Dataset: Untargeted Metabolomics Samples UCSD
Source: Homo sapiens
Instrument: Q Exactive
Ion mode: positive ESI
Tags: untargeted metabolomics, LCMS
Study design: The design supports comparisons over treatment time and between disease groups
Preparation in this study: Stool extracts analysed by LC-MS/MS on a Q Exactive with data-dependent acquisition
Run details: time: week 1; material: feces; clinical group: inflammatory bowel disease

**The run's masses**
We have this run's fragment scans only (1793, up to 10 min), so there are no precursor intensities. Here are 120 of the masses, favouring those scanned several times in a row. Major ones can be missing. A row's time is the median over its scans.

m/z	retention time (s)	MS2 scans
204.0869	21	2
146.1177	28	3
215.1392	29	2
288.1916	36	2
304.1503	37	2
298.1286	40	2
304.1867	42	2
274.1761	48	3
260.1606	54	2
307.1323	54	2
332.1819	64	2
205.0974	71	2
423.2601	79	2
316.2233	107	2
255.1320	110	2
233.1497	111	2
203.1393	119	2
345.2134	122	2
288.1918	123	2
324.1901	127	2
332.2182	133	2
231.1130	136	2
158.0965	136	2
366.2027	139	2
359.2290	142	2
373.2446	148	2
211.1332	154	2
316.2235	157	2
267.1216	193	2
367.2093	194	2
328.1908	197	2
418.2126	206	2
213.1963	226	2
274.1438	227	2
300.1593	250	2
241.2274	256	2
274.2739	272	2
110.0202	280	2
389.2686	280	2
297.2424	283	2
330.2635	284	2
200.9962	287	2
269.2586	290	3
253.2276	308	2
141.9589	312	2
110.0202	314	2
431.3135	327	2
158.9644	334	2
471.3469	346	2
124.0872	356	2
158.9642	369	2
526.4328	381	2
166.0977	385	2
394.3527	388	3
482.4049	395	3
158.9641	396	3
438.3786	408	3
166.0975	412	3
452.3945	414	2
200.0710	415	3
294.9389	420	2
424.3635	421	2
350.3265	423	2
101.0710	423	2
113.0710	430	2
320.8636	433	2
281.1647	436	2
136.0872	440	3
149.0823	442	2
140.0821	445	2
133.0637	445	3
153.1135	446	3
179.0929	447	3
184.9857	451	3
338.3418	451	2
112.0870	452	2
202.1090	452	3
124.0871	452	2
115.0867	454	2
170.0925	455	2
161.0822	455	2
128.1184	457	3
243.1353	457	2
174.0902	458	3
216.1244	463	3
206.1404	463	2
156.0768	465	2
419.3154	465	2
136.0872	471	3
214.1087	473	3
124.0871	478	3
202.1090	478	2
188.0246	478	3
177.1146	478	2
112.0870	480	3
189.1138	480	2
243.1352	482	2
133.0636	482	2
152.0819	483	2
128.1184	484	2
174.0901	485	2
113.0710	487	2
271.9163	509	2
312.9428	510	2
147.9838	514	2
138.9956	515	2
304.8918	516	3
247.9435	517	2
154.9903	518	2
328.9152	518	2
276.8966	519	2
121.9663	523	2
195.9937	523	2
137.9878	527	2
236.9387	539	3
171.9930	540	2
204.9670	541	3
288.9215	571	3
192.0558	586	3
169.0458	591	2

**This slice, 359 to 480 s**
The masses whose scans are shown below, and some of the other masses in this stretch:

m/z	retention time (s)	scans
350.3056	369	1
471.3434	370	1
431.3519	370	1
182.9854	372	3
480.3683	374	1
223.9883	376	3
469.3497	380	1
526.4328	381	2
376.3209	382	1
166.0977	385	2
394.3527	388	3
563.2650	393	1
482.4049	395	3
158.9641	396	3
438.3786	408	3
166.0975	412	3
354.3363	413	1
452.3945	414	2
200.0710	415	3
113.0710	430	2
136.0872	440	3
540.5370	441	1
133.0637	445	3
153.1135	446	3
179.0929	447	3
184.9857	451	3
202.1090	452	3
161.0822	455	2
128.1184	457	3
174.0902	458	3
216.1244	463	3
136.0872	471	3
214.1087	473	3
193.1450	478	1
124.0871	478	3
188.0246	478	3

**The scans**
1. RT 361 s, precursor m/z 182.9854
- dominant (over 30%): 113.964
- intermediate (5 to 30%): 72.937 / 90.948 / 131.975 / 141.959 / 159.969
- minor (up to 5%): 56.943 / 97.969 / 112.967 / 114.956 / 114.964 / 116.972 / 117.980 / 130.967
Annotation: Reads as inorganic or metal-containing ion.

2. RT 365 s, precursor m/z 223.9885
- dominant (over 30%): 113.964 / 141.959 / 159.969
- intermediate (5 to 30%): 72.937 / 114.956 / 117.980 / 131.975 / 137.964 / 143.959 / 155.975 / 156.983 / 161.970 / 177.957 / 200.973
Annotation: Reads as inorganic or metal-containing ion.

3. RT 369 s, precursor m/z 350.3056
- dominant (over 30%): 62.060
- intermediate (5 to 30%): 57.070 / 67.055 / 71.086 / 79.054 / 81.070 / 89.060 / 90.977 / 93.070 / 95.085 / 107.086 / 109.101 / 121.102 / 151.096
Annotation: Level 3: NAE 20:3 | C22H39NO2 | [M+H]+.
Peak formulas, by exact mass: m/z 121.102 C9H13+; m/z 109.101 C8H13+; m/z 107.086 C8H11+; m/z 95.085 C7H11+; m/z 93.070 C7H9+; m/z 81.070 C6H9+; m/z 79.054 C6H7+; m/z 71.086 C5H11+; m/z 67.055 C5H7+; m/z 62.060 C2H8NO+; m/z 57.070 C4H9+

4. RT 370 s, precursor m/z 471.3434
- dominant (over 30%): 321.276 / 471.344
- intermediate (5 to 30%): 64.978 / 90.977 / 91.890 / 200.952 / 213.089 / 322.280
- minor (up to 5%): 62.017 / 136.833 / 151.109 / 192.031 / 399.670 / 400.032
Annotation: Tentative composition C28H48NaO4+. A better scan would help confirm this.
Peak formulas, by exact mass: m/z 471.344 C28H48NaO4+ precursor; m/z 321.276 C19H38NaO2+; m/z 213.089 C12H14NaO2+; m/z 151.109 C8H16NaO+

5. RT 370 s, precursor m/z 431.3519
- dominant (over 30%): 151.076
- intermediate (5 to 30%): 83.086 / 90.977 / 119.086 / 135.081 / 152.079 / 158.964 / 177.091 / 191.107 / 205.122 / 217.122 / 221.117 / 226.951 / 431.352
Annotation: The ion is C28H47O3+. Class: Prenol lipids.
Peak formulas, by exact mass: m/z 431.352 C28H47O3+ precursor; m/z 221.117 C13H17O3+; m/z 217.122 C14H17O2+; m/z 205.122 C13H17O2+; m/z 191.107 C12H15O2+; m/z 177.091 C11H13O2+; m/z 151.076 C9H11O2+; m/z 135.081 C9H11O+; m/z 119.086 C9H11+; m/z 83.086 C6H11+

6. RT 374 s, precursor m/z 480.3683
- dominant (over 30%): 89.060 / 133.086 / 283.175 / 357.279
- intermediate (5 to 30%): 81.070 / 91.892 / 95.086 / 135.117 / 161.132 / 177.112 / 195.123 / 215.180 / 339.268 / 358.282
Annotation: Likely formula C28H46O5 ([M+NH4]+, ion C28H50NO5+). Class: Steroids and steroid derivatives.
Chance of each structure for C28H46O5 [M+NH4]+: CC(CCC(=O)OCC=CCO)C1CCC2C3CCC4CC(O)CCC4(C)C3CC(O)C12C (0.25); CC(CCC(=O)OCC=CCO)C1CCC2C3C(O)CC4CC(O)CCC4(C)C3CCC12C (0.10); CC(CCC(=O)OCC=CCO)C1CCC2C3CC(O)C4CC(O)CCC4(C)C3CCC12C (0.08); not listed (0.57)
Peak formulas, by exact mass: m/z 215.180 C16H23+; m/z 195.123 C8H19O5+; m/z 161.132 C12H17+; m/z 135.117 C10H15+; m/z 95.086 C7H11+; m/z 81.070 C6H9+

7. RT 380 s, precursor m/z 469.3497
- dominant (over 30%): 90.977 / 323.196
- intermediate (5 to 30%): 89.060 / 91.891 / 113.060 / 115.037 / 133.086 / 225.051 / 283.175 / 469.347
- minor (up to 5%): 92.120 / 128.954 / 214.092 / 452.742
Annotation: Small ions: 133.086 C6H13O3+, 113.060 C6H9O2+, 89.060 C4H9O2+.

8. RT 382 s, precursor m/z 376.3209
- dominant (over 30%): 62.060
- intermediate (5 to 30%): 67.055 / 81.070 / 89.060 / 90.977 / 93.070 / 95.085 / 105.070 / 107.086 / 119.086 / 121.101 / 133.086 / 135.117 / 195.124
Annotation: Level 3: NAE 22:4 | C24H41NO2 | [M+H]+. The chain is known only by its carbons and double bonds.
Peak formulas, by exact mass: m/z 135.117 C10H15+; m/z 121.101 C9H13+; m/z 119.086 C9H11+; m/z 107.086 C8H11+; m/z 105.070 C8H9+; m/z 95.085 C7H11+; m/z 93.070 C7H9+; m/z 81.070 C6H9+; m/z 67.055 C5H7+; m/z 62.060 C2H8NO+

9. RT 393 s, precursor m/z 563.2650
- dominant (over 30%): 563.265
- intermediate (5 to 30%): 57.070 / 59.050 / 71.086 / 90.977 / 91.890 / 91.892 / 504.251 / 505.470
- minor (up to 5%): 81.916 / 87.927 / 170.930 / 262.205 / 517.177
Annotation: Small ions: 71.086 C5H11+, 59.050 C3H7O+, 57.070 C4H9+.

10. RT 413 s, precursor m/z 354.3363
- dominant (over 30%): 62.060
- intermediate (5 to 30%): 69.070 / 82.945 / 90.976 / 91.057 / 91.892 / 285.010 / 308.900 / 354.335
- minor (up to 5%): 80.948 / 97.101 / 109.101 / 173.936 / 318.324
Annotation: [M+H]+ of NAE 20:1, C22H43NO2 (rule-based lipid annotation).
Peak formulas, by exact mass: m/z 354.335 C22H44NO2+ precursor; m/z 109.101 C8H13+; m/z 97.101 C7H13+; m/z 69.070 C5H9+; m/z 62.060 C2H8NO+

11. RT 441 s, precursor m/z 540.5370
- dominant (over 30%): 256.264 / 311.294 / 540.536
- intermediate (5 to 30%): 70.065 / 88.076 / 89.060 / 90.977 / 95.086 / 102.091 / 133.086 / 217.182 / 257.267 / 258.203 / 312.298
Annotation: The ion is C34H70NO3+.
Peak formulas, by exact mass: m/z 540.536 C34H70NO3+ precursor; m/z 311.294 C20H39O2+; m/z 256.264 C16H34NO+; m/z 102.091 C5H12NO+; m/z 95.086 C7H11+; m/z 88.076 C4H10NO+; m/z 70.065 C4H8N+

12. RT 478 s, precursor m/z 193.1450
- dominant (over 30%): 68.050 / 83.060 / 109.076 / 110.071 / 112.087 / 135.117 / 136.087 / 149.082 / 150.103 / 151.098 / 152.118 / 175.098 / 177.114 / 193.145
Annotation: The ion is C10H17N4+. Another ion of the same compound would help confirm this.
Peak formulas, by exact mass: m/z 193.145 C10H17N4+ precursor; m/z 152.118 C8H14N3+ (C2H3N lost); m/z 151.098 C7H11N4+ (C3H6 lost); m/z 150.103 C8H12N3+ (C2H5N lost); m/z 149.082 C7H9N4+ (C3H8 lost); m/z 136.087 C7H10N3+ (C3H7N lost); m/z 112.087 C5H10N3+ (C5H7N lost); m/z 110.071 C5H8N3+ (C5H9N lost); m/z 109.076 C6H9N2+ (C4H8N2 lost); m/z 83.060 C4H7N2+; m/z 68.050 C4H6N+

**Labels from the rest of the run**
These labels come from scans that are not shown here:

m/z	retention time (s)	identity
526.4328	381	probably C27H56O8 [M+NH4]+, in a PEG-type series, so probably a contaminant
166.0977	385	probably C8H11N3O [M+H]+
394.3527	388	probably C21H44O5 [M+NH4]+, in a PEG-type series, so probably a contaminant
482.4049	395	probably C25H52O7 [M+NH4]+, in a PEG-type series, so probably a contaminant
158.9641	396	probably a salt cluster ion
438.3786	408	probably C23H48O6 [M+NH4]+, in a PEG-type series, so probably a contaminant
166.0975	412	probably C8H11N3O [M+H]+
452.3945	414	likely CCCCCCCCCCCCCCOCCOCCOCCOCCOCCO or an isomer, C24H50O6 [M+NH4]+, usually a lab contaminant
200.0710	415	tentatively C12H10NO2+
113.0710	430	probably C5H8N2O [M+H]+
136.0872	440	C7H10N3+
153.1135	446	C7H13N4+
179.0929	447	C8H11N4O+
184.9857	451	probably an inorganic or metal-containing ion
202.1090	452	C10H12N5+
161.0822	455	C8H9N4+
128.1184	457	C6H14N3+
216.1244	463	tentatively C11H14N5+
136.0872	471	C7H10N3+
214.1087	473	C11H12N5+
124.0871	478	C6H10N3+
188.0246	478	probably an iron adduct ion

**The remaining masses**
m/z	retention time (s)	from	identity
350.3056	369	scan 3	NAE 20:3, C22H39NO2 [M+H]+
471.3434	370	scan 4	tentatively C28H48NaO4+
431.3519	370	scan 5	C28H47O3+
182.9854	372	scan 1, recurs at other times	probably an inorganic or metal-containing ion (perhaps background, or a peak's tail)
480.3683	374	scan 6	probably C28H46O5 [M+NH4]+
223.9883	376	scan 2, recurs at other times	probably an inorganic or metal-containing ion (perhaps background, or a peak's tail)
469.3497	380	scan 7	unassigned
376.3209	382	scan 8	NAE 22:4, C24H41NO2 [M+H]+
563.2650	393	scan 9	unassigned
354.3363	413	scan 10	NAE 20:1, C22H43NO2 [M+H]+
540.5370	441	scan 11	C34H70NO3+
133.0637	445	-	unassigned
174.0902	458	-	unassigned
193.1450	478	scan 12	probably C10H17N4+